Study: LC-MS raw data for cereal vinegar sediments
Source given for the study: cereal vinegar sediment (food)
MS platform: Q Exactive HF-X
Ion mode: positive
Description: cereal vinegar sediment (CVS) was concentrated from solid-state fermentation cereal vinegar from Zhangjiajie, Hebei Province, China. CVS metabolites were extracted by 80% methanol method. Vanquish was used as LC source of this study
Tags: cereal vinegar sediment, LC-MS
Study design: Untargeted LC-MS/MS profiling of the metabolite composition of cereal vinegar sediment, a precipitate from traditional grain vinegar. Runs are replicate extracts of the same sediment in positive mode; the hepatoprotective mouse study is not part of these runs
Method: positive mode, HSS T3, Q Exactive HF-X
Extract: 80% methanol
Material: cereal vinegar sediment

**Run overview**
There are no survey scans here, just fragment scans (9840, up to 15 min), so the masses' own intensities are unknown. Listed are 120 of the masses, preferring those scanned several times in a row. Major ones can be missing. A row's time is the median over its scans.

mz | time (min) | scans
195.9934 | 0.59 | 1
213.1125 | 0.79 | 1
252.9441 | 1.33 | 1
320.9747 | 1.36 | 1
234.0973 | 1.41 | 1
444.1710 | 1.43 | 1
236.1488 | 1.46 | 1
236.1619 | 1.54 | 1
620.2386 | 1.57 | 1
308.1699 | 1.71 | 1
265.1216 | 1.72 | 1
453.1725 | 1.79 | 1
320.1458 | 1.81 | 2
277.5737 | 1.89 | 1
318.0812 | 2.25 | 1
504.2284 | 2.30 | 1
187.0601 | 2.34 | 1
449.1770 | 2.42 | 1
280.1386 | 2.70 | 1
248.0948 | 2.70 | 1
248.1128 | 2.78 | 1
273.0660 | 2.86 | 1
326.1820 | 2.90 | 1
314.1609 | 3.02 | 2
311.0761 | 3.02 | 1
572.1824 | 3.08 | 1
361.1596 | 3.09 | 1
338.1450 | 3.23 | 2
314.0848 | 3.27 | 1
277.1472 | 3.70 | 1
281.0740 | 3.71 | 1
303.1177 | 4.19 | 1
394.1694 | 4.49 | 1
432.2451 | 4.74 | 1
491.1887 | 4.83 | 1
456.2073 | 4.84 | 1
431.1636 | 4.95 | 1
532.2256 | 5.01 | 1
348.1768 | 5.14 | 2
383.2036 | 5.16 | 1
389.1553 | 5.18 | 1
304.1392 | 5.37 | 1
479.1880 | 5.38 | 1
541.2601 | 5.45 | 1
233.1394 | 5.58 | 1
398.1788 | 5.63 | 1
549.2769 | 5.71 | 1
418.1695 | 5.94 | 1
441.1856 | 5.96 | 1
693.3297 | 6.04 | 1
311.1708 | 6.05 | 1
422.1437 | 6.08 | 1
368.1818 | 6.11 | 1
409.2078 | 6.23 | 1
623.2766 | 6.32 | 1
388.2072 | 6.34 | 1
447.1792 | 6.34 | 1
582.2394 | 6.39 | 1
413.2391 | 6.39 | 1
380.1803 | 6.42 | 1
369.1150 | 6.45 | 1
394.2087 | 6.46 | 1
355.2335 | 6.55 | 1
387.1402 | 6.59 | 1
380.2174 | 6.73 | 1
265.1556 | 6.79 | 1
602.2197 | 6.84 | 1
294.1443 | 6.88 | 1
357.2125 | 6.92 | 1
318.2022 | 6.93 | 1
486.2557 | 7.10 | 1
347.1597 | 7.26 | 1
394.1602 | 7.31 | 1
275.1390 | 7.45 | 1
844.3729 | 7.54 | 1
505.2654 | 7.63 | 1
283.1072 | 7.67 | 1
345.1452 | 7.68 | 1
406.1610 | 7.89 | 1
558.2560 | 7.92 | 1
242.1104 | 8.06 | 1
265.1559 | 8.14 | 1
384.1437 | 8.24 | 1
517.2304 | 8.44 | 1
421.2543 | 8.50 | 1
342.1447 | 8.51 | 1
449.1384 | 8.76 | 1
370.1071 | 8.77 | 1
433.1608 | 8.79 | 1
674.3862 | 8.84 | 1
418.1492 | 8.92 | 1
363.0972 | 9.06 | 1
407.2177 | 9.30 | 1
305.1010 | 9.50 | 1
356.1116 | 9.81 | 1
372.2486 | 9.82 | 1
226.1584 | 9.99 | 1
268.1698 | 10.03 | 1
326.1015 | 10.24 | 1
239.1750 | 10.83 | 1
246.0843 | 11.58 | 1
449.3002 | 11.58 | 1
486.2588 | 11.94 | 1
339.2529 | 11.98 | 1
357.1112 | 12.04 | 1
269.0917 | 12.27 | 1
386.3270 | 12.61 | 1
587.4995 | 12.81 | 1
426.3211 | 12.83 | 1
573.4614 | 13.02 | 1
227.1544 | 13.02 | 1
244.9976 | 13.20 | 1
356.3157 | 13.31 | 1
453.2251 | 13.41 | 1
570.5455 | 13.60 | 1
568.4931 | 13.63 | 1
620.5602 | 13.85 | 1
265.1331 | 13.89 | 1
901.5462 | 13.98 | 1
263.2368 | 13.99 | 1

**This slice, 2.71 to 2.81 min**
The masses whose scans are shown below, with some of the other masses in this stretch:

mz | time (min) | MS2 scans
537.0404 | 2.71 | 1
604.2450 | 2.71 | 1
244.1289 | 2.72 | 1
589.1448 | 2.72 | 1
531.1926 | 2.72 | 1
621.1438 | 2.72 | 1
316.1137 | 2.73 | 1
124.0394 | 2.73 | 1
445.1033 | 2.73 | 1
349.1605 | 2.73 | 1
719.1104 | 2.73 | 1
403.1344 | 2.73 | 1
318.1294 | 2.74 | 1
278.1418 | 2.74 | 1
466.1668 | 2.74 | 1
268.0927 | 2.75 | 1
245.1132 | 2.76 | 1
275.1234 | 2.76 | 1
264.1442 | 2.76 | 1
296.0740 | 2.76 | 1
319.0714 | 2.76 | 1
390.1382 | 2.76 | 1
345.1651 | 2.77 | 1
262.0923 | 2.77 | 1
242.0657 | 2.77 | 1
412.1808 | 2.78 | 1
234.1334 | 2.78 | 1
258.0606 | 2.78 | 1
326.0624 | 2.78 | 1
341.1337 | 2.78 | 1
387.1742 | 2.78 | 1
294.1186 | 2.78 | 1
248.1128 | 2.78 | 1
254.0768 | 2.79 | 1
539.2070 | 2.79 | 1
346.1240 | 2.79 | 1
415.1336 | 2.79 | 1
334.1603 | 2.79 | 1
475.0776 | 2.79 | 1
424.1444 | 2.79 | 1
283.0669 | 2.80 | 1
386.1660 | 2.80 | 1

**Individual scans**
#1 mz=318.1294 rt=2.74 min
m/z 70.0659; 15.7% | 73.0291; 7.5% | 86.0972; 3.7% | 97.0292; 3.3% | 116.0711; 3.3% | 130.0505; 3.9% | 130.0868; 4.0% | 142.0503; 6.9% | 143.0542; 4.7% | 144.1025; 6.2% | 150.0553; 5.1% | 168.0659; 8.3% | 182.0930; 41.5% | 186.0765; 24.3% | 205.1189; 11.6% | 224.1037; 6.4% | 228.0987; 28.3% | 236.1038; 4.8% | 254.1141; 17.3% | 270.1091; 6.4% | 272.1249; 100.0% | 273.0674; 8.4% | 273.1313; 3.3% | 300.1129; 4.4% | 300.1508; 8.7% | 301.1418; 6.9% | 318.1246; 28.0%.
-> Ion C12H20N3O7+, likely [M+H]+ of C12H19N3O7; structure open.
Peak assignments: 70.0659 = C4H8N+; 73.0291 = C3H5O2+; 142.0503 = C6H8NO3+; 144.1025 = C7H14NO2+; 150.0553 = C8H8NO2+; 168.0659 = C8H10NO3+; 182.0930 = C8H12N3O2+; 186.0765 = C8H12NO4+; 205.1189 = C8H17N2O4+; 224.1037 = C10H14N3O3+; 228.0987 = C9H14N3O4+; 236.1038 = C11H14N3O3+; 254.1141 = C11H16N3O4+; 270.1091 = C11H16N3O5+; 272.1249 = C11H18N3O5+

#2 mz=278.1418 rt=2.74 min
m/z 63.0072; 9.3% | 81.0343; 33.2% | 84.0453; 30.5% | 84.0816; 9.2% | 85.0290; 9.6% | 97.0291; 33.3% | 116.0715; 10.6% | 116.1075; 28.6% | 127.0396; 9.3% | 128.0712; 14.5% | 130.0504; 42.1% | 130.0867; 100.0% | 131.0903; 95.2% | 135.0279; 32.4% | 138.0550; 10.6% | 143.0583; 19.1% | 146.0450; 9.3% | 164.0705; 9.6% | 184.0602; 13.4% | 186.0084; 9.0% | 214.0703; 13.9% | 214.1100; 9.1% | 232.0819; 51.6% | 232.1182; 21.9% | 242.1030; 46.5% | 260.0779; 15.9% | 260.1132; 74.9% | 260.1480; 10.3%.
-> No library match. No confident formula. Low-mass fragments fit 130.0867 C6H12NO2+, 130.0504 C5H8NO3+, 128.0712 C6H10NO2+, 116.1075 C6H14NO+, 116.0715 C5H10NO2+, 85.0290 C4H5O2+, 84.0816 C5H10N+, 84.0453 C4H6NO+. Possible markers: 84.0453 (glutamate or glutamine fragment).

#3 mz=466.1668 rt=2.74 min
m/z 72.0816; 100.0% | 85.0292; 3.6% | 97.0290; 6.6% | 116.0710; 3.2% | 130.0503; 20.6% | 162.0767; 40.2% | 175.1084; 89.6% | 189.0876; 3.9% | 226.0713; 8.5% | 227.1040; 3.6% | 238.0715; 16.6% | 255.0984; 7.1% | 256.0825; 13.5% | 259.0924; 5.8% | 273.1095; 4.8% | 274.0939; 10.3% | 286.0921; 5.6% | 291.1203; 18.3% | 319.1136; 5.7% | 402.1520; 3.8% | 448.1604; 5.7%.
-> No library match. No confident formula. Low-mass fragments fit 162.0767 C6H12NO4+, 130.0503 C5H8NO3+, 97.0290 C5H5O2+, 72.0816 C4H10N+.

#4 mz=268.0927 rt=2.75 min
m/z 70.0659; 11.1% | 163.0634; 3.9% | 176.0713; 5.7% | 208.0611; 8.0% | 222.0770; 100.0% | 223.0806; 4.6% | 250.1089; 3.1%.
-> Ion C11H14N3O5+; neutral C11H13N3O5, RDBE 7; structure open.
Peak assignments: 70.0659 = C4H8N+; 176.0713 = C10H10NO2+; 208.0611 = C10H10NO4+

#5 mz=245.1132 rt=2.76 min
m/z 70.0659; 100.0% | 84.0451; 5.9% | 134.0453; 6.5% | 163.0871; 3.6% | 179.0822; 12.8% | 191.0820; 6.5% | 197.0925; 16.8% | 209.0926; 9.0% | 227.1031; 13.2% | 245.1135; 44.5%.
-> The ion is C10H17N2O5+.
Peak assignments: 70.0659 = C4H8N+; 84.0451 = C4H6NO+; 134.0453 = C4H8NO4+; 179.0822 = C9H11N2O2+; 191.0820 = C10H11N2O2+; 197.0925 = C9H13N2O3+; 209.0926 = C10H13N2O3+; 227.1031 = C10H15N2O4+; 245.1135 = C10H17N2O5+ (precursor)

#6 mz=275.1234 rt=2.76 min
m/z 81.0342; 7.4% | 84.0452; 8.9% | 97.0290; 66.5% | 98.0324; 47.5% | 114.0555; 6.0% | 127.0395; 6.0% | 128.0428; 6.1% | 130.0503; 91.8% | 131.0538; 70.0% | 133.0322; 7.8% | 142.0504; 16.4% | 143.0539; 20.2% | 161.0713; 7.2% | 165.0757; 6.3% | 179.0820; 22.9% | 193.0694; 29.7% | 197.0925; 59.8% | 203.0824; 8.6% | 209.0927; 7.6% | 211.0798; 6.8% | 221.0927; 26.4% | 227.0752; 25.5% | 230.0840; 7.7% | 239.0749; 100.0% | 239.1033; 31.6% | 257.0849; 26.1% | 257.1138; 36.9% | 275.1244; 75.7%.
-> Best ion formula, uncertain: C11H19N2O6+.
Peak assignments: 81.0342 = C5H5O+; 84.0452 = C4H6NO+; 97.0290 = C5H5O2+; 114.0555 = C5H8NO2+; 127.0395 = C6H7O3+; 130.0503 = C5H8NO3+; 142.0504 = C6H8NO3+; 161.0713 = C9H9N2O+; 165.0757 = C6H13O5+; 179.0820 = C9H11N2O2+; 197.0925 = C9H13N2O3+; 203.0824 = C11H11N2O2+; 209.0927 = C10H13N2O3+; 221.0927 = C11H13N2O3+; 239.1033 = C11H15N2O4+; 257.1138 = C11H17N2O5+; 275.1244 = C11H19N2O6+ (precursor)

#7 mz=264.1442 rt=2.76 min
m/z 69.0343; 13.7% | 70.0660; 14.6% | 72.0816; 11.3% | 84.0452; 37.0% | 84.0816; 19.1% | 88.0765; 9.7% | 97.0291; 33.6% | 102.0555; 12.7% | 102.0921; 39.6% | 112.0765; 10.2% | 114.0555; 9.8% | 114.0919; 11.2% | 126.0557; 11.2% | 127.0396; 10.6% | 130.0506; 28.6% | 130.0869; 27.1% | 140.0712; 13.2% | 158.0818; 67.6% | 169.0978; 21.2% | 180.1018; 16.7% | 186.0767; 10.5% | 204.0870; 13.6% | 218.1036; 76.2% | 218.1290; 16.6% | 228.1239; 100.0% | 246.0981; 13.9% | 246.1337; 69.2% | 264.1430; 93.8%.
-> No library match. No confident formula. Mass differences fit H2O to 246.1337, 2 H2O to 228.1239, C2H6O to 218.1036, C6H10O5 to 102.0921. Low-mass fragments fit 169.0978 C8H13N2O2+, 158.0818 C7H12NO3+, 130.0869 C6H12NO2+, 130.0506 C5H8NO3+, 114.0919 C6H12NO+, 114.0555 C5H8NO2+, 112.0765 C6H10NO+, 102.0921 C5H12NO+, 102.0555 C4H8NO2+, 88.0765 C4H10NO+, 84.0816 C5H10N+, 84.0452 C4H6NO+, 72.0816 C4H10N+, 70.0660 C4H8N+, 69.0343 C4H5O+. Possible markers: 84.0816 (lysine or pipecolate immonium), 84.0452 (glutamate or glutamine fragment).

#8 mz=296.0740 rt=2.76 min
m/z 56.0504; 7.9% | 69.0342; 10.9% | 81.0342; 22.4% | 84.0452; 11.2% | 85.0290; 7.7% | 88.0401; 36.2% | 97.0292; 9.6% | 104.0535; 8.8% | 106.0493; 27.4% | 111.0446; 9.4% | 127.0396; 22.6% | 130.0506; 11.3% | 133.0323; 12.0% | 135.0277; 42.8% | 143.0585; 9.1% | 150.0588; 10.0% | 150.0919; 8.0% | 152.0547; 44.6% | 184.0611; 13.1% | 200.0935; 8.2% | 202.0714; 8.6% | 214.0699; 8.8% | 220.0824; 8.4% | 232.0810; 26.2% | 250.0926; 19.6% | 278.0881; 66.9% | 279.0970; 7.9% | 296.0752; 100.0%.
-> Best ion formula, uncertain: C11H15NNaO7+. Another ion of the same compound would help confirm this.

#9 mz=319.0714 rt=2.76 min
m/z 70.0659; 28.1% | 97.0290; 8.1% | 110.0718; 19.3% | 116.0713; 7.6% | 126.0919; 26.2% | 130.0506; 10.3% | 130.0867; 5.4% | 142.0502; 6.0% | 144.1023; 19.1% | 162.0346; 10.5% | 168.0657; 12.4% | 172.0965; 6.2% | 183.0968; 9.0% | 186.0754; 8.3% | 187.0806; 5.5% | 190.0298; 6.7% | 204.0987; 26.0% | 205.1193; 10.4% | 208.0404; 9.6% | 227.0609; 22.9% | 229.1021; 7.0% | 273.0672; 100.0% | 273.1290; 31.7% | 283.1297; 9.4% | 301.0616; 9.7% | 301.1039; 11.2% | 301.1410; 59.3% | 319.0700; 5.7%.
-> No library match. No confident formula. Mass differences fit CH2O2 to 273.0672. Low-mass fragments fit 144.1023 C7H14NO2+, 142.0502 C6H8NO3+, 130.0867 C6H12NO2+, 130.0506 C5H8NO3+, 126.0919 C7H12NO+, 116.0713 C5H10NO2+, 110.0718 C5H8N3+, 97.0290 C5H5O2+, 70.0659 C4H8N+. Possible markers: 110.0718 (histidine immonium), 70.0659 (proline immonium).

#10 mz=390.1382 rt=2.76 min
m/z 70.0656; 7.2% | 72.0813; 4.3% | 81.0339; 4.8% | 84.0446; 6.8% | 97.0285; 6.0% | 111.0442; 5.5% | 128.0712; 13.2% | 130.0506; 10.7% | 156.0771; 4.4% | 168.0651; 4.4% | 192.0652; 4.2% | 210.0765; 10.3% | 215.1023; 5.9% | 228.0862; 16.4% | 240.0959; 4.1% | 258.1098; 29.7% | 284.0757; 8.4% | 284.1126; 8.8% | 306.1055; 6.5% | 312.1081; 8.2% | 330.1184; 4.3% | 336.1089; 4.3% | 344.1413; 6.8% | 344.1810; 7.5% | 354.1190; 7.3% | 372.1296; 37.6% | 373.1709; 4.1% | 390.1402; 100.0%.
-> Best ion formula, uncertain: C16H24NO10+. Another ion of the same compound would help confirm this.
Peak assignments: 70.0656 = C4H8N+; 72.0813 = C4H10N+; 81.0339 = C5H5O+; 84.0446 = C4H6NO+; 97.0285 = C5H5O2+; 111.0442 = C6H7O2+; 128.0712 = C6H10NO2+; 130.0506 = C5H8NO3+; 210.0765 = C10H12NO4+; 336.1089 = C16H18NO7+; 354.1190 = C16H20NO8+; 372.1296 = C16H22NO9+; 390.1402 = C16H24NO10+ (precursor)

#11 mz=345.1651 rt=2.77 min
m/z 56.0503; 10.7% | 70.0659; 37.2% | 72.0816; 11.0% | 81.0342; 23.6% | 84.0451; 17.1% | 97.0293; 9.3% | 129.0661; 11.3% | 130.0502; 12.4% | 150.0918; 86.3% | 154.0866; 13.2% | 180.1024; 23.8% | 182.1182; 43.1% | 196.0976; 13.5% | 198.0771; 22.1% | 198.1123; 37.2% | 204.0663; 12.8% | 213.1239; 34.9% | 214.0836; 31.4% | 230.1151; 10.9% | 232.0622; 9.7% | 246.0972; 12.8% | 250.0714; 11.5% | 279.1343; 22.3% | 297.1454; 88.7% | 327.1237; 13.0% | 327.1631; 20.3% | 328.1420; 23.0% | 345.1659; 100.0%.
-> Best ion formula, uncertain: C15H25N2O7+.
Peak assignments: 56.0503 = C3H6N+; 70.0659 = C4H8N+; 72.0816 = C4H10N+; 81.0342 = C5H5O+; 84.0451 = C4H6NO+; 97.0293 = C5H5O2+; 129.0661 = C5H9N2O2+; 130.0502 = C5H8NO3+; 150.0918 = C9H12NO+; 154.0866 = C8H12NO2+; 180.1024 = C10H14NO2+; 182.1182 = C10H16NO2+; 196.0976 = C10H14NO3+; 198.0771 = C9H12NO4+; 213.1239 = C10H17N2O3+; 214.0836 = C10H14O5+•; 232.0622 = C12H10NO4+; 250.0714 = C12H12NO5+; 279.1343 = C14H19N2O4+; 297.1454 = C14H21N2O5+; 345.1659 = C15H25N2O7+ (precursor)

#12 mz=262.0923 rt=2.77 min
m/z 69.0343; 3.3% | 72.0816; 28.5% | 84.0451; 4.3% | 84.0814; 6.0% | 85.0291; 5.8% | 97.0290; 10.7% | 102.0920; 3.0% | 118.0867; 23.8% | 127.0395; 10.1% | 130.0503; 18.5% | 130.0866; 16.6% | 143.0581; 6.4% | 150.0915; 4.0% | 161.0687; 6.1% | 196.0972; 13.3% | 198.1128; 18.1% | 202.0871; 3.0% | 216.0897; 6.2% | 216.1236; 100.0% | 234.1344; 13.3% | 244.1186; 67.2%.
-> The ion is C10H16NO7+. A better scan would help confirm this.

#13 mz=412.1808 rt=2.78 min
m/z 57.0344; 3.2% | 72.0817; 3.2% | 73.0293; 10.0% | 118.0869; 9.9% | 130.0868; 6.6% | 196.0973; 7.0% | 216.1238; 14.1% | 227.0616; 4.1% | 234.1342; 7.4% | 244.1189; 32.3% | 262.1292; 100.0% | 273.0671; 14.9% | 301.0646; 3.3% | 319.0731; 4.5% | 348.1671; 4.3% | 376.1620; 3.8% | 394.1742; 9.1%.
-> Ion C16H30NO11+, likely [M+H]+ of C16H29NO11; structure open.
Peak assignments: 73.0293 = C3H5O2+; 118.0869 = C5H12NO2+; 130.0868 = C6H12NO2+; 196.0973 = C10H14NO3+; 216.1238 = C10H18NO4+; 234.1342 = C10H20NO5+; 244.1189 = C11H18NO5+; 262.1292 = C11H20NO6+; 348.1671 = C15H26NO8+

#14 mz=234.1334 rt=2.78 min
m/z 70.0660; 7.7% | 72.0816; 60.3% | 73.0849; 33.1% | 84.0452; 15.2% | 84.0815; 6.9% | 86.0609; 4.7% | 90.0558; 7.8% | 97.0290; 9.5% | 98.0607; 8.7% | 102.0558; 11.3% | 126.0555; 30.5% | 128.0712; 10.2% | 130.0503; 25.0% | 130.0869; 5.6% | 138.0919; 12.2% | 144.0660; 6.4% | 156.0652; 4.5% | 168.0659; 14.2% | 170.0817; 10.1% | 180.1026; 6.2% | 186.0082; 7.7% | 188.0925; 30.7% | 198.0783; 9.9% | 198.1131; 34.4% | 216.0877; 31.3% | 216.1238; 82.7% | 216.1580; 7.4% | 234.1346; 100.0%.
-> The ion is C10H20NO5+.
Peak assignments: 70.0660 = C4H8N+; 72.0816 = C4H10N+; 84.0452 = C4H6NO+; 84.0815 = C5H10N+; 86.0609 = C4H8NO+; 90.0558 = C3H8NO2+; 97.0290 = C5H5O2+; 98.0607 = C5H8NO+; 102.0558 = C4H8NO2+; 126.0555 = C6H8NO2+; 128.0712 = C6H10NO2+; 130.0503 = C5H8NO3+; 130.0869 = C6H12NO2+; 138.0919 = C8H12NO+; 144.0660 = C6H10NO3+; 168.0659 = C8H10NO3+; 170.0817 = C8H12NO3+; 180.1026 = C10H14NO2+; 188.0925 = C8H14NO4+; 198.1131 = C10H16NO3+; 216.1238 = C10H18NO4+; 234.1346 = C10H20NO5+ (precursor)

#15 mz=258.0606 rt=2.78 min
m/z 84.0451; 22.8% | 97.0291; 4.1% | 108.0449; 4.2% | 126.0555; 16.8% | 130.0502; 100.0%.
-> Best ion formula, uncertain: C10H12NO7+.
Peak assignments: 84.0451 = C4H6NO+; 97.0291 = C5H5O2+; 108.0449 = C6H6NO+; 126.0555 = C6H8NO2+; 130.0502 = C5H8NO3+

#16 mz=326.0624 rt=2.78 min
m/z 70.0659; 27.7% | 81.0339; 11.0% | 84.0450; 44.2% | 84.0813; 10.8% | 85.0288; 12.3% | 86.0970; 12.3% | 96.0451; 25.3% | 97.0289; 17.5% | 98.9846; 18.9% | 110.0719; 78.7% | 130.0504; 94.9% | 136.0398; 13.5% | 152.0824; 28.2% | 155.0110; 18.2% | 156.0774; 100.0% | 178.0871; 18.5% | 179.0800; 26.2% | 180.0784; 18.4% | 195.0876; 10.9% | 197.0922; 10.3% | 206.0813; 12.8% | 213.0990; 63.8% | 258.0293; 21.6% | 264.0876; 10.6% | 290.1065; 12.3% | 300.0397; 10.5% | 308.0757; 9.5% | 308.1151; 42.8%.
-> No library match. No confident formula. Low-mass fragments fit 156.0774 C6H10N3O2+, 152.0824 C7H10N3O+, 130.0504 C5H8NO3+, 110.0719 C5H8N3+, 97.0289 C5H5O2+, 96.0451 C5H6NO+, 86.0970 C5H12N+, 85.0288 C4H5O2+, 84.0813 C5H10N+, 84.0450 C4H6NO+, 81.0339 C5H5O+, 70.0659 C4H8N+. Possible markers: 110.0719 (histidine immonium), 84.0450 (glutamate or glutamine fragment), 70.0659 (proline immonium).

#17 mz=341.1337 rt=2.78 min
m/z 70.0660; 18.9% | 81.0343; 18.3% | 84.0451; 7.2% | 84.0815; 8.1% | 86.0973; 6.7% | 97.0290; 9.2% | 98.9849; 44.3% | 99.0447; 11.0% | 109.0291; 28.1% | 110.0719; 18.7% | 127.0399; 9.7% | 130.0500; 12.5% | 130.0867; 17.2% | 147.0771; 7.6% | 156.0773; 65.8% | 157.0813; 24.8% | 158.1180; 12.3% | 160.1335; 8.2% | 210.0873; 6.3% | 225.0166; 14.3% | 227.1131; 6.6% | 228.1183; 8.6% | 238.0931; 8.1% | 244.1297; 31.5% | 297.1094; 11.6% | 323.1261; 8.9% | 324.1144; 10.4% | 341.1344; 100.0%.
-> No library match. No confident formula. Low-mass fragments fit 160.1335 C8H18NO2+, 158.1180 C8H16NO2+, 156.0773 C6H10N3O2+, 147.0771 C5H11N2O3+, 130.0867 C6H12NO2+, 130.0500 C5H8NO3+, 127.0399 C6H7O3+, 110.0719 C5H8N3+, 109.0291 C6H5O2+, 99.0447 C5H7O2+, 97.0290 C5H5O2+, 86.0973 C5H12N+, 84.0815 C5H10N+, 84.0451 C4H6NO+, 81.0343 C5H5O+, 70.0660 C4H8N+. Possible markers: 110.0719 (histidine immonium), 70.0660 (proline immonium).

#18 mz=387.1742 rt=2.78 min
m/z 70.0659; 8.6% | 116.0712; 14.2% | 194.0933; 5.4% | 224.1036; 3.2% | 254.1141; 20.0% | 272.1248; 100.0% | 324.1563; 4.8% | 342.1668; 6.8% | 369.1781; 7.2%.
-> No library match. No confident formula. Low-mass fragments fit 116.0712 C5H10NO2+, 70.0659 C4H8N+.

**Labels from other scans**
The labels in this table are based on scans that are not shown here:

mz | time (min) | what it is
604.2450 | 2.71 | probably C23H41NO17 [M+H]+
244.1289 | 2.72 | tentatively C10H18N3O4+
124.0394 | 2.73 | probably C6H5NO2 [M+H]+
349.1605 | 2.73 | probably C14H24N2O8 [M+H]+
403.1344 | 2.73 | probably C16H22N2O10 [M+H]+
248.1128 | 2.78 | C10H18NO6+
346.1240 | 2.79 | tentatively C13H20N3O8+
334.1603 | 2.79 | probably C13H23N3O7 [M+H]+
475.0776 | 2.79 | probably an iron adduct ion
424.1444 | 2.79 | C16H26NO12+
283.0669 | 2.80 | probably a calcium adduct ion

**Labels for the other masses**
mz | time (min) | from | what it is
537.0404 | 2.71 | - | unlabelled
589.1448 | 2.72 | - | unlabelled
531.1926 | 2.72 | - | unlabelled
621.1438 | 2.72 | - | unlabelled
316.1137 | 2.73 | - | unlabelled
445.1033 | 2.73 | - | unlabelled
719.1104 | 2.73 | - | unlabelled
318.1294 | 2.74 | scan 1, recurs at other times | probably C12H19N3O7 [M+H]+ (perhaps background, or a peak's tail)
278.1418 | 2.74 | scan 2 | unlabelled
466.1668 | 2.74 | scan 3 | unlabelled
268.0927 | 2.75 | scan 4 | C11H14N3O5+
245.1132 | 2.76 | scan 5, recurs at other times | C10H17N2O5+ (perhaps background, or a peak's tail)
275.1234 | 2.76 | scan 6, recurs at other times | tentatively C11H19N2O6+ (perhaps background, or a peak's tail)
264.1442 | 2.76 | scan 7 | unlabelled
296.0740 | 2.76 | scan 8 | tentatively C11H15NNaO7+
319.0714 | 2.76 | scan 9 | unlabelled
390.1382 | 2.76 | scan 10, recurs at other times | tentatively C16H24NO10+ (perhaps background, or a peak's tail)
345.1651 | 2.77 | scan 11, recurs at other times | tentatively C15H25N2O7+ (perhaps background, or a peak's tail)
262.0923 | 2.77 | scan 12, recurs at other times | probably C10H16NO7+ (perhaps background, or a peak's tail)
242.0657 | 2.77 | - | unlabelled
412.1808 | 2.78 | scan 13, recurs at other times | probably C16H29NO11 [M+H]+ (perhaps background, or a peak's tail)
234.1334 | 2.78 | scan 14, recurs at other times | C10H20NO5+ (perhaps background, or a peak's tail)
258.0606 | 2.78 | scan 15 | tentatively C10H12NO7+
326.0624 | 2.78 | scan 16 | unlabelled
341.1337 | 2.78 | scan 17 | unlabelled
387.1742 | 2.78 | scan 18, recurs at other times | unlabelled (perhaps background, or a peak's tail)
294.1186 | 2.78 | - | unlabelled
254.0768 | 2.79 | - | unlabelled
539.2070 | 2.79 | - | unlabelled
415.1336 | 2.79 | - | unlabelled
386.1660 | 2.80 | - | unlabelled